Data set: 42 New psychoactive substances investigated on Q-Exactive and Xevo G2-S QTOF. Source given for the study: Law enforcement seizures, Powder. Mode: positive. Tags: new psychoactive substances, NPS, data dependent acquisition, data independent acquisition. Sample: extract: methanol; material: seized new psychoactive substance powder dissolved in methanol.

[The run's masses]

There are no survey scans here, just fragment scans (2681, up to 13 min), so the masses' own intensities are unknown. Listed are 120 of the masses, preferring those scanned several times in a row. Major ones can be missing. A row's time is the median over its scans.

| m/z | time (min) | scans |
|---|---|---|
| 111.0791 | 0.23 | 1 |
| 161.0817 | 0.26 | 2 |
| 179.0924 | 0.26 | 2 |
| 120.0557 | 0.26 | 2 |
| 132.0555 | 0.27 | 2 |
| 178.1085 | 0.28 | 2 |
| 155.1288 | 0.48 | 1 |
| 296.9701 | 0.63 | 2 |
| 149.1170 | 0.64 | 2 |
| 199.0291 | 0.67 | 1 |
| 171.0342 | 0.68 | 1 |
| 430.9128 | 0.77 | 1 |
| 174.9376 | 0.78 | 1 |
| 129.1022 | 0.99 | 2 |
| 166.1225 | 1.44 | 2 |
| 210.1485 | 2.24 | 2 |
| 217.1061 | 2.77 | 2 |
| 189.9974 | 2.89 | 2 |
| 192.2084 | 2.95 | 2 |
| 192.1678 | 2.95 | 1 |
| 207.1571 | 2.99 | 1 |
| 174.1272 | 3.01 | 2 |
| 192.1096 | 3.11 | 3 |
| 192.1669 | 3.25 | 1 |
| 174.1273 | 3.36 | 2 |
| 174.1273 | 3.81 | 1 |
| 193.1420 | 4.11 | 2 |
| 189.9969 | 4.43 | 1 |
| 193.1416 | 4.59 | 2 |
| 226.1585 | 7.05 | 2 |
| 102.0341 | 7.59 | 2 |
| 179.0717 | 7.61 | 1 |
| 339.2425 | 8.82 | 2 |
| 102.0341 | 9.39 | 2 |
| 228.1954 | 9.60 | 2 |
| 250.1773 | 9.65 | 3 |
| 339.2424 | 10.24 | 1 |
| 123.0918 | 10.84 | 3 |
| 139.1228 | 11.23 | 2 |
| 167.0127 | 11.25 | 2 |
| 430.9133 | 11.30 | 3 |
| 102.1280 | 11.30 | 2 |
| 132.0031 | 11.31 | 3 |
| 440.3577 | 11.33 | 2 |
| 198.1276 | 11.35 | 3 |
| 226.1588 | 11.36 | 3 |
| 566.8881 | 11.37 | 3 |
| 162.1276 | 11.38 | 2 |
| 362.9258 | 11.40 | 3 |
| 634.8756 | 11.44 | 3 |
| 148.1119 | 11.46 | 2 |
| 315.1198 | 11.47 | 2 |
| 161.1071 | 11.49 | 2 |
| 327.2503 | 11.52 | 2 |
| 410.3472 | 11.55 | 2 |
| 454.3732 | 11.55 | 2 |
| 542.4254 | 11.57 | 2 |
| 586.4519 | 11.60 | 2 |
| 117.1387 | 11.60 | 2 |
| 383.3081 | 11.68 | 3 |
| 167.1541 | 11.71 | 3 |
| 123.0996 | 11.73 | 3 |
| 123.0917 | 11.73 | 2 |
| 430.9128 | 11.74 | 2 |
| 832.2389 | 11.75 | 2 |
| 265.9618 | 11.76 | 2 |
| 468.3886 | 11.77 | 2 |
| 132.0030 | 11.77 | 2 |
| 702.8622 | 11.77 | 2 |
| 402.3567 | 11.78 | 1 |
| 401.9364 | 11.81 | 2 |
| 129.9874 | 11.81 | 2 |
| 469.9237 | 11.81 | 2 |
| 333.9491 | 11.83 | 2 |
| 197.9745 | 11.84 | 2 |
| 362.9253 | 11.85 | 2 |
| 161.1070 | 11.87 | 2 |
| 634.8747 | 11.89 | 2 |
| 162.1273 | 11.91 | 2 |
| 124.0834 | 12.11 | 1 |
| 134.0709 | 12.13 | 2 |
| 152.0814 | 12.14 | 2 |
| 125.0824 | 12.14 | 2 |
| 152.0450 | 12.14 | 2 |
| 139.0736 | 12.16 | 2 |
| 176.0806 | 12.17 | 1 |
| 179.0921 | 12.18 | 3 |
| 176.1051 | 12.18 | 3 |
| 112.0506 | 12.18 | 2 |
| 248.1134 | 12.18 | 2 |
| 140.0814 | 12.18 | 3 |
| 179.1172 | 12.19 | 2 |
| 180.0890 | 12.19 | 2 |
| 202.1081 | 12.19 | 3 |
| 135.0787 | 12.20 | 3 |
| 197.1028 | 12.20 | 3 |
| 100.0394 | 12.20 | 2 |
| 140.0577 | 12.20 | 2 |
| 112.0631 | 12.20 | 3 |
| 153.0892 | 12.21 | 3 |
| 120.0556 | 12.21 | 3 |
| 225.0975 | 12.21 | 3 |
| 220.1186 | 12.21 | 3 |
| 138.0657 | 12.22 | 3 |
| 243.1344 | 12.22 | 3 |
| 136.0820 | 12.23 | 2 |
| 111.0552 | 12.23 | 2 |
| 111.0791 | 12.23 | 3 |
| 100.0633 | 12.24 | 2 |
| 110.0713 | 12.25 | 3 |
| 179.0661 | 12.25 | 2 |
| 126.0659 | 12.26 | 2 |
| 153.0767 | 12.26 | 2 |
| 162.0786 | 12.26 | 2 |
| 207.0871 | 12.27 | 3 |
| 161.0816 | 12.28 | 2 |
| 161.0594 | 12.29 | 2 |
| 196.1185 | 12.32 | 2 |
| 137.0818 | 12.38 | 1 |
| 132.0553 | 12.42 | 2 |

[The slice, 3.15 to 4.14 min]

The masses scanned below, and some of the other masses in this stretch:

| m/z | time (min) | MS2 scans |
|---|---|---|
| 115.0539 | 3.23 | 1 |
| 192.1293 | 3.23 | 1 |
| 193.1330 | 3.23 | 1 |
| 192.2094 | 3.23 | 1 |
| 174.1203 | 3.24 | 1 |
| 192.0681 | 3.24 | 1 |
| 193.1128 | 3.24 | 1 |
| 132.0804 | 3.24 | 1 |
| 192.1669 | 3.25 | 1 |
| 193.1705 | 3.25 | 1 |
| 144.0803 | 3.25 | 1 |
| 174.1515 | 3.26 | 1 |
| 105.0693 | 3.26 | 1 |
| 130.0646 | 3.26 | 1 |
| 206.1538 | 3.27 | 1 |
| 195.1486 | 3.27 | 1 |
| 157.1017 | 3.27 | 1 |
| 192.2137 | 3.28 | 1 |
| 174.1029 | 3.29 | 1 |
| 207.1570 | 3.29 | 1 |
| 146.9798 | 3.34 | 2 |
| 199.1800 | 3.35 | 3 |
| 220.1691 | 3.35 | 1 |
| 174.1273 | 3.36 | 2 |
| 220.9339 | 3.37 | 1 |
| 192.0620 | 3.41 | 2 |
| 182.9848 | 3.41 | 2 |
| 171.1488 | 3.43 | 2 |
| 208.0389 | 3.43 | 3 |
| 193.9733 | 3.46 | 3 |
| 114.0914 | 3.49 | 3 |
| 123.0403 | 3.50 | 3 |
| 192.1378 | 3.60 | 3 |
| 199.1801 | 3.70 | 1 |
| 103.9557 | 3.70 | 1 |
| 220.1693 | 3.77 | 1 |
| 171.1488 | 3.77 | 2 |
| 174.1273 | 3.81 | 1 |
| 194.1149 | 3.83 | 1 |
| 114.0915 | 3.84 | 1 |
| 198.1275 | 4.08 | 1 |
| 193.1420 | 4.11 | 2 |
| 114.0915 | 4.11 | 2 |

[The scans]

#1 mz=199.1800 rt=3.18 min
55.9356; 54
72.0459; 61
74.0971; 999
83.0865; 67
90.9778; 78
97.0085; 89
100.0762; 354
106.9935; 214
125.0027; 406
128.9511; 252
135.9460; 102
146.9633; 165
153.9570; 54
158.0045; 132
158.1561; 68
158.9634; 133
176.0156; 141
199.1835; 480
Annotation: C11H23N2O+; most likely C11H22N2O as [M+H]+. No structure assigned.

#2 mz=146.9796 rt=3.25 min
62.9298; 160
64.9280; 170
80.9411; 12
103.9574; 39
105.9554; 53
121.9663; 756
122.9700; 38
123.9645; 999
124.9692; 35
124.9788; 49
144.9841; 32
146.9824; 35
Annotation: Likely inorganic or metal-containing ion.

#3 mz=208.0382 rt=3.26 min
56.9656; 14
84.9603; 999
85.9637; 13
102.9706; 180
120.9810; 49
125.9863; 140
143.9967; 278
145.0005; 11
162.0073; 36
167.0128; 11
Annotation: Reads as calcium adduct ion (CaC7H10N3O2+).

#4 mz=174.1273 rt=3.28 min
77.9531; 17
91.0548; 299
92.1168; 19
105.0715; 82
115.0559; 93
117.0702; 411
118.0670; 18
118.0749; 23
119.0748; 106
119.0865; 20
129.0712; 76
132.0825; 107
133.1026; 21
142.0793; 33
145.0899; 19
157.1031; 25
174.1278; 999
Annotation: Composition C12H16N+; not identified further.
Fragment ions:
  91.0548 = C7H7+ (C5H9N lost)
  105.0715 = C8H9+ (C4H7N lost)
  115.0559 = C9H7+ (C3H9N lost)
  117.0702 = C9H9+ (C3H7N lost)
  118.0670 = C8H8N+ (C4H8 lost)
  119.0865 = C9H11+ (C3H5N lost)
  129.0712 = C10H9+ (C2H7N lost)
  132.0825 = C9H10N+ (C3H6 lost)
  133.1026 = C10H13+ (C2H3N lost)
  157.1031 = C12H13+ (NH3 lost)
  174.1278 = C12H16N+ (precursor)

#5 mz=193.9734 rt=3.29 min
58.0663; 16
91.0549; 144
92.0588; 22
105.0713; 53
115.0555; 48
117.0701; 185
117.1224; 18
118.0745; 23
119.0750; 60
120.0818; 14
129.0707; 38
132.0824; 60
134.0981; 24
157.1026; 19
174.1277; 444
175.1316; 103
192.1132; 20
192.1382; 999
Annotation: No confident formula. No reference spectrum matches.

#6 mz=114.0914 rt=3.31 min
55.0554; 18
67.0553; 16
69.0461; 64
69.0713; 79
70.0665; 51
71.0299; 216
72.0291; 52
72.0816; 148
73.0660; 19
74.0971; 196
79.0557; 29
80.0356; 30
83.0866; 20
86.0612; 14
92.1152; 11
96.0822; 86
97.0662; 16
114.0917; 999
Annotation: C6H12NO+; most likely C6H11NO as [M+H]+. No structure assigned.
Fragment ions:
  55.0554 = C4H7+ (C2H5NO lost)
  67.0553 = C5H7+ (CH5NO lost)
  69.0713 = C5H9+ (CH3NO lost)
  70.0665 = C4H8N+ (C2H4O lost)
  72.0816 = C4H10N+ (C2H2O lost)
  73.0660 = C4H9O+ (C2H3N lost)
  79.0557 = C6H7+ (H2O + NH3 lost)
  86.0612 = C4H8NO+ (C2H4 lost)
  96.0822 = C6H10N+ (H2O lost)
  97.0662 = C6H9O+ (NH3 lost)
  114.0917 = C6H12NO+ (precursor)
Candidates for C6H11NO [M+H]+, with the chance of each:
  Caprolactam, OC1=NCCCCC1, p=0.39
  azepan-4-one, O=C1CCCNCC1, p=0.03
  2-Acetylpyrrolidine, CC(=O)C1CCCN1, p=0.03
  something else, p=0.55

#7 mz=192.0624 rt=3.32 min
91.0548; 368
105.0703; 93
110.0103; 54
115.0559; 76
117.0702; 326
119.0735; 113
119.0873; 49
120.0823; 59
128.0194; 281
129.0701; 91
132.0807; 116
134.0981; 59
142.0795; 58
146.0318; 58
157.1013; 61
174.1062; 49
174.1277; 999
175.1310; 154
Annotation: Low-mass fragments fit 91.0548 C7H7+. No confident formula. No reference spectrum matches.

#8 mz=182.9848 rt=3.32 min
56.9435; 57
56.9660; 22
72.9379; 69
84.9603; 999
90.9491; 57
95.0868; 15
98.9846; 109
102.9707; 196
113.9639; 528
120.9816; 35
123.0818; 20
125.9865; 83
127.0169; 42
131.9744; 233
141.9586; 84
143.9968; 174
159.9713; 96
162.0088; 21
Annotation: Likely inorganic or metal-containing ion. This scan alone may not settle the call.

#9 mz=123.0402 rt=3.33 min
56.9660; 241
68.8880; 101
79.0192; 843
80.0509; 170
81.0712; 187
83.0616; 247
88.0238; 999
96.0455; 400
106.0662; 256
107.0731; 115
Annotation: No confident formula. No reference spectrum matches.

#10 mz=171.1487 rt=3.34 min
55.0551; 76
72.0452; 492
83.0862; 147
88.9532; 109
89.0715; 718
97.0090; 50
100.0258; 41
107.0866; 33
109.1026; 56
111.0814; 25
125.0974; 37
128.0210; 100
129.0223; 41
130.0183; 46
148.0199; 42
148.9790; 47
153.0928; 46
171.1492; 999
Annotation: C9H19N2O+; most likely C9H18N2O as [M+H]+. No structure assigned.
Fragment ions:
  55.0551 = C4H7+
  72.0452 = C3H6NO+ (C6H13N lost)
  83.0862 = C6H11+ (C3H8N2O lost)
  89.0715 = C3H9N2O+ (C6H10 lost)
  107.0866 = C8H11+
  109.1026 = C8H13+ (CH6N2O lost)
  125.0974 = C8H13O+ (CH6N2 lost)
  171.1492 = C9H19N2O+ (precursor)
Candidates for C9H18N2O [M+H]+, with the chance of each:
  3-Cyclohexyl-1,1-dimethylurea, CN(C)C(=O)NC1CCCCC1, p=0.48
  something else, p=0.52

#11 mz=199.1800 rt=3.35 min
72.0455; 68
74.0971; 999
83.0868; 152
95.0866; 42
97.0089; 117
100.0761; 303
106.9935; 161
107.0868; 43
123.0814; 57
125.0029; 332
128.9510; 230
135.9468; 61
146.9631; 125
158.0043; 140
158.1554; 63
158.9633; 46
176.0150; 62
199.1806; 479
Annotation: C11H23N2O+; most likely C11H22N2O as [M+H]+. No structure assigned.
Fragment ions:
  72.0455 = C3H6NO+
  74.0971 = C4H12N+
  83.0868 = C6H11+
  95.0866 = C7H11+
  100.0761 = C5H10NO+ (C6H13N lost)
  107.0868 = C8H11+
  158.1554 = C9H20NO+ (C2H3N lost)
  199.1806 = C11H23N2O+ (precursor)
Candidates for C11H22N2O [M+H]+, with the chance of each:
  3-cyclohexyl-1,1-diethylurea, CCN(CC)C(=O)NC1CCCCC1, p=0.45
  something else, p=0.55

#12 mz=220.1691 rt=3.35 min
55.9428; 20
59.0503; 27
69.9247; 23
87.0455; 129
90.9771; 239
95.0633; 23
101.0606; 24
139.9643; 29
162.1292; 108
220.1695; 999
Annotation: Low-mass fragments fit 162.1292 C11H16N+, 87.0455 C4H7O2+, 59.0503 C3H7O+. No confident formula. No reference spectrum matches.

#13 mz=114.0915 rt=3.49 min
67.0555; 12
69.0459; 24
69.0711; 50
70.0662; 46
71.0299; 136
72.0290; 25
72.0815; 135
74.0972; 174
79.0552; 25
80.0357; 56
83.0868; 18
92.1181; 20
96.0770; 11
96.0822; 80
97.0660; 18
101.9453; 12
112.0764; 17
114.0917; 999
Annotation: C6H12NO+; most likely C6H11NO as [M+H]+. No structure assigned.
Fragment ions:
  67.0555 = C5H7+ (CH5NO lost)
  69.0711 = C5H9+ (CH3NO lost)
  70.0662 = C4H8N+ (C2H4O lost)
  72.0815 = C4H10N+ (C2H2O lost)
  79.0552 = C6H7+ (H2O + NH3 lost)
  96.0822 = C6H10N+ (H2O lost)
  97.0660 = C6H9O+ (NH3 lost)
  114.0917 = C6H12NO+ (precursor)
Candidates for C6H11NO [M+H]+, with the chance of each:
  Caprolactam, OC1=NCCCCC1, p=0.38
  azepan-4-one, O=C1CCCNCC1, p=0.03
  2-Acetylpyrrolidine, CC(=O)C1CCCN1, p=0.03
  something else, p=0.56

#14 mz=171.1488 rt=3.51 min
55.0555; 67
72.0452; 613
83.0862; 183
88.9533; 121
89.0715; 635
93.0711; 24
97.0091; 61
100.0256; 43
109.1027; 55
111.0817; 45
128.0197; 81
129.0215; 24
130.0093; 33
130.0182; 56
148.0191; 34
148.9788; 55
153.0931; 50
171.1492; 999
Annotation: C9H19N2O+; most likely C9H18N2O as [M+H]+. No structure assigned.
Fragment ions:
  55.0555 = C4H7+
  72.0452 = C3H6NO+ (C6H13N lost)
  83.0862 = C6H11+ (C3H8N2O lost)
  89.0715 = C3H9N2O+ (C6H10 lost)
  109.1027 = C8H13+ (CH6N2O lost)
  111.0817 = C7H11O+ (C2H8N2 lost)
  171.1492 = C9H19N2O+ (precursor)
Candidates for C9H18N2O [M+H]+, with the chance of each:
  3-Cyclohexyl-1,1-dimethylurea, CN(C)C(=O)NC1CCCCC1, p=0.49
  something else, p=0.51

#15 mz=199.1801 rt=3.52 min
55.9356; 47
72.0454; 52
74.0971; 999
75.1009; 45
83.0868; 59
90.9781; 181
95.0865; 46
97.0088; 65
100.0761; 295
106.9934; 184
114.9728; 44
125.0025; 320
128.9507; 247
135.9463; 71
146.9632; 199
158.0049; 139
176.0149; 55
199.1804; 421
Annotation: C11H23N2O+; most likely C11H22N2O as [M+H]+. No structure assigned.
Fragment ions:
  72.0454 = C3H6NO+
  74.0971 = C4H12N+
  83.0868 = C6H11+
  95.0865 = C7H11+
  100.0761 = C5H10NO+ (C6H13N lost)
  199.1804 = C11H23N2O+ (precursor)
Candidates for C11H22N2O [M+H]+, with the chance of each:
  3-cyclohexyl-1,1-diethylurea, CCN(CC)C(=O)NC1CCCCC1, p=0.36
  something else, p=0.64

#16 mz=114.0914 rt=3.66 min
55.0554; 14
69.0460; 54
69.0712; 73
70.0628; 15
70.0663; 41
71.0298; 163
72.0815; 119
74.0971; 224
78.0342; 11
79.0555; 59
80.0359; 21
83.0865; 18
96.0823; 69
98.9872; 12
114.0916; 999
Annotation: C6H12NO+; most likely C6H11NO as [M+H]+. No structure assigned.
Fragment ions:
  55.0554 = C4H7+ (C2H5NO lost)
  69.0712 = C5H9+ (CH3NO lost)
  70.0663 = C4H8N+ (C2H4O lost)
  72.0815 = C4H10N+ (C2H2O lost)
  79.0555 = C6H7+ (H2O + NH3 lost)
  96.0823 = C6H10N+ (H2O lost)
  114.0916 = C6H12NO+ (precursor)
Candidates for C6H11NO [M+H]+, with the chance of each:
  Caprolactam, OC1=NCCCCC1, p=0.39
  azepan-4-one, O=C1CCCNCC1, p=0.03
  2-Acetylpyrrolidine, CC(=O)C1CCCN1, p=0.03
  something else, p=0.55

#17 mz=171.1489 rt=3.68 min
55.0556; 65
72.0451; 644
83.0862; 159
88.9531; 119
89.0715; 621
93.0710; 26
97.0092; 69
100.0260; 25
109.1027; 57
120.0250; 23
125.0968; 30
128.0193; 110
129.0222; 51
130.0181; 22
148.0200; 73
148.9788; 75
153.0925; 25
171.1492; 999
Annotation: C9H19N2O+; most likely C9H18N2O as [M+H]+. No structure assigned.
Fragment ions:
  55.0556 = C4H7+
  72.0451 = C3H6NO+ (C6H13N lost)
  83.0862 = C6H11+ (C3H8N2O lost)
  89.0715 = C3H9N2O+ (C6H10 lost)
  93.0710 = C7H9+
  109.1027 = C8H13+ (CH6N2O lost)
  125.0968 = C8H13O+ (CH6N2 lost)
  171.1492 = C9H19N2O+ (precursor)
Candidates for C9H18N2O [M+H]+, with the chance of each:
  3-Cyclohexyl-1,1-dimethylurea, CN(C)C(=O)NC1CCCCC1, p=0.49
  something else, p=0.51

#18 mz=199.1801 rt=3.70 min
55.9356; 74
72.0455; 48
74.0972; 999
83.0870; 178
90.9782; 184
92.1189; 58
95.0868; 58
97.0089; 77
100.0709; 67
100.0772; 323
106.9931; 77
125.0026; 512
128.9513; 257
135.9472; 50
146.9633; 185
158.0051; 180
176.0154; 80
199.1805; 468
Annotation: C11H23N2O+; most likely C11H22N2O as [M+H]+. No structure assigned.
Fragment ions:
  72.0455 = C3H6NO+
  74.0972 = C4H12N+
  83.0870 = C6H11+
  95.0868 = C7H11+
  100.0772 = C5H10NO+ (C6H13N lost)
  199.1805 = C11H23N2O+ (precursor)
Candidates for C11H22N2O [M+H]+, with the chance of each:
  3-cyclohexyl-1,1-diethylurea, CCN(CC)C(=O)NC1CCCCC1, p=0.36
  something else, p=0.64

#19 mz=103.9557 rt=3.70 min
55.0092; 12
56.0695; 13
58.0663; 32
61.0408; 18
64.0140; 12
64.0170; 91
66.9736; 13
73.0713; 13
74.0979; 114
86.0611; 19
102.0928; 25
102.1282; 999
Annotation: No confident formula. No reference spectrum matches.

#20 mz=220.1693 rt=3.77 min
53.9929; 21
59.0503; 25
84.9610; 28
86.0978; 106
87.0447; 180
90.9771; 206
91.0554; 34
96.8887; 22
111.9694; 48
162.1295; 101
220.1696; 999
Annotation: Composition C14H22NO+; not identified further. This scan alone may not settle the call.

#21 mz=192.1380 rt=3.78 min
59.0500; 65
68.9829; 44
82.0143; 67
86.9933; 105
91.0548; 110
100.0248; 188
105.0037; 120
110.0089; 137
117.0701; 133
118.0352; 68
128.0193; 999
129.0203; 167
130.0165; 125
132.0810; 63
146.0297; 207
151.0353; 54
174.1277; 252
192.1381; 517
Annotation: Tentative composition C12H18NO+. Some main peaks are unassigned, so the spectrum may be mixed.

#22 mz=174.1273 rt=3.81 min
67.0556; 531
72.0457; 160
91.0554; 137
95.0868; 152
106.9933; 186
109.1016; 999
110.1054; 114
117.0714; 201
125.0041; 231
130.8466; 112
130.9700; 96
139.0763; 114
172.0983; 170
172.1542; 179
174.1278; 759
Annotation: Composition C12H16N+; not identified further.
Fragment ions:
  67.0556 = C5H7+
  91.0554 = C7H7+ (C5H9N lost)
  95.0868 = C7H11+ (C5H5N lost)
  109.1016 = C8H13+ (C4H3N lost)
  117.0714 = C9H9+ (C3H7N lost)
  174.1278 = C12H16N+ (precursor)

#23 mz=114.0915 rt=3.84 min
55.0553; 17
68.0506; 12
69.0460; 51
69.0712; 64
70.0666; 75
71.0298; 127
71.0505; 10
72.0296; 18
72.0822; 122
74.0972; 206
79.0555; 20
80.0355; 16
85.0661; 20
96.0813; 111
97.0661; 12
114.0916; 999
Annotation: C6H12NO+; most likely C6H11NO as [M+H]+. No structure assigned.
Fragment ions:
  55.0553 = C4H7+ (C2H5NO lost)
  68.0506 = C4H6N+ (C2H6O lost)
  69.0712 = C5H9+ (CH3NO lost)
  70.0666 = C4H8N+ (C2H4O lost)
  71.0505 = C4H7O+ (C2H5N lost)
  72.0822 = C4H10N+ (C2H2O lost)
  79.0555 = C6H7+ (H2O + NH3 lost)
  85.0661 = C5H9O+ (CH3N lost)
  96.0813 = C6H10N+ (H2O lost)
  97.0661 = C6H9O+ (NH3 lost)
  114.0916 = C6H12NO+ (precursor)
Candidates for C6H11NO [M+H]+, with the chance of each:
  Caprolactam, OC1=NCCCCC1, p=0.39
  azepan-4-one, O=C1CCCNCC1, p=0.03
  2-Acetylpyrrolidine, CC(=O)C1CCCN1, p=0.03
  something else, p=0.55

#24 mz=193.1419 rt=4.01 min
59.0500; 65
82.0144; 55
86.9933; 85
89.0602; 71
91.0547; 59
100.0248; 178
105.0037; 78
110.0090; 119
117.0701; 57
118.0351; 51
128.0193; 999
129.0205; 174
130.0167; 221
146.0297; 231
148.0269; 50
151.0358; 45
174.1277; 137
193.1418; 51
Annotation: Tentative composition C12H18NO+. What was isolated is the M+1 isotope of that ion.

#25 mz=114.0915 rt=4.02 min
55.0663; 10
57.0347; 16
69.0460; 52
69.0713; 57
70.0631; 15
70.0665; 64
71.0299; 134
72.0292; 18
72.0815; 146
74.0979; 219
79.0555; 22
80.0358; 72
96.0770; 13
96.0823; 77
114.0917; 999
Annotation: C6H12NO+; most likely C6H11NO as [M+H]+. No structure assigned.
Fragment ions:
  57.0347 = C3H5O+ (C3H7N lost)
  69.0713 = C5H9+ (CH3NO lost)
  70.0665 = C4H8N+ (C2H4O lost)
  72.0815 = C4H10N+ (C2H2O lost)
  79.0555 = C6H7+ (H2O + NH3 lost)
  96.0823 = C6H10N+ (H2O lost)
  114.0917 = C6H12NO+ (precursor)
Candidates for C6H11NO [M+H]+, with the chance of each:
  Caprolactam, OC1=NCCCCC1, p=0.38
  azepan-4-one, O=C1CCCNCC1, p=0.03
  2-Acetylpyrrolidine, CC(=O)C1CCCN1, p=0.03
  something else, p=0.56

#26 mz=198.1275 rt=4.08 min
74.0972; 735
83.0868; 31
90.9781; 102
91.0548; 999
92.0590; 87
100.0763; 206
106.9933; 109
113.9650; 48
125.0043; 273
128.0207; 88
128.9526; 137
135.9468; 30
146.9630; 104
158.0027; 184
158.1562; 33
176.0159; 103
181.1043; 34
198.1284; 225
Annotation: Composition C14H16N+; not identified further.

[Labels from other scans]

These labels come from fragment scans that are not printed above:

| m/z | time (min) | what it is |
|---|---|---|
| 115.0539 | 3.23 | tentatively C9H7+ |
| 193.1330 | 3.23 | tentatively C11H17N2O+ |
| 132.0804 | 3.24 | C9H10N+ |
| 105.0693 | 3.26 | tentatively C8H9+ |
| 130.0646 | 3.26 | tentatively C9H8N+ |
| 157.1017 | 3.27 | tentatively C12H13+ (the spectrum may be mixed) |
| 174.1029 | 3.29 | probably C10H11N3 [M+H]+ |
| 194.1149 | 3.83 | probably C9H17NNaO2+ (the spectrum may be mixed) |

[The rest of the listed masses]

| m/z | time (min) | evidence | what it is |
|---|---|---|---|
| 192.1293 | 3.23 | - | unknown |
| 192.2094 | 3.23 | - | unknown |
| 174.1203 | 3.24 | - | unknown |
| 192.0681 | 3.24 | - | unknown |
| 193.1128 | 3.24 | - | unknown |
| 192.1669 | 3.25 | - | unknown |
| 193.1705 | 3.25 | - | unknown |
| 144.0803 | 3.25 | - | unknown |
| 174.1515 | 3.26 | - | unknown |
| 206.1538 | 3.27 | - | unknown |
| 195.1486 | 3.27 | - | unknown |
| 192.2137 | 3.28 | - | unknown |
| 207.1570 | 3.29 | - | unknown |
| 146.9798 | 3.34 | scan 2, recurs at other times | probably an inorganic or metal-containing ion (perhaps background, or a peak's tail) |
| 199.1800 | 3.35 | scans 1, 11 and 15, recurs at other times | probably C11H22N2O [M+H]+ (perhaps background, or a peak's tail) |
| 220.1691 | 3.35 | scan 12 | unknown |
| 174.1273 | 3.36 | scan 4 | C12H16N+ |
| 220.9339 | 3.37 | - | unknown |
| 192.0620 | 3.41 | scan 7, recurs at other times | unknown (perhaps background, or a peak's tail) |
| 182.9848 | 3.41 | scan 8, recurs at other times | probably an inorganic or metal-containing ion (perhaps background, or a peak's tail) |
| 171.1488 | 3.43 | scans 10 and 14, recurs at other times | probably C9H18N2O [M+H]+ (perhaps background, or a peak's tail) |
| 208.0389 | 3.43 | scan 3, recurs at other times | probably a calcium adduct ion (perhaps background, or a peak's tail) |
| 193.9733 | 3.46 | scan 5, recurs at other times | unknown (perhaps background, or a peak's tail) |
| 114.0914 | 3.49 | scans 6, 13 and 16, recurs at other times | probably C6H11NO [M+H]+ (perhaps background, or a peak's tail) |
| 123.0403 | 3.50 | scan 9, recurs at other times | unknown (perhaps background, or a peak's tail) |
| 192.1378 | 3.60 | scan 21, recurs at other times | tentatively C12H18NO+ (the spectrum may be mixed) (perhaps background, or a peak's tail) |
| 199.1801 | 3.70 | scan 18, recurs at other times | probably C11H22N2O [M+H]+ (perhaps background, or a peak's tail) |
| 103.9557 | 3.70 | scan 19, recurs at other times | unknown (perhaps background, or a peak's tail) |
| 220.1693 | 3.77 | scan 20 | probably C14H22NO+ |
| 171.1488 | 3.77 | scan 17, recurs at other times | probably C9H18N2O [M+H]+ (perhaps background, or a peak's tail) |
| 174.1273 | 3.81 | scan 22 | C12H16N+ |
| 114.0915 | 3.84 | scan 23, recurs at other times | probably C6H11NO [M+H]+ (perhaps background, or a peak's tail) |
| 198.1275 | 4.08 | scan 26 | probably C14H16N+ |
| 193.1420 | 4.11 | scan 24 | perhaps an isotope peak of C12H18NO+ |
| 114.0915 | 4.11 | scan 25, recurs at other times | probably C6H11NO [M+H]+ (perhaps background, or a peak's tail) |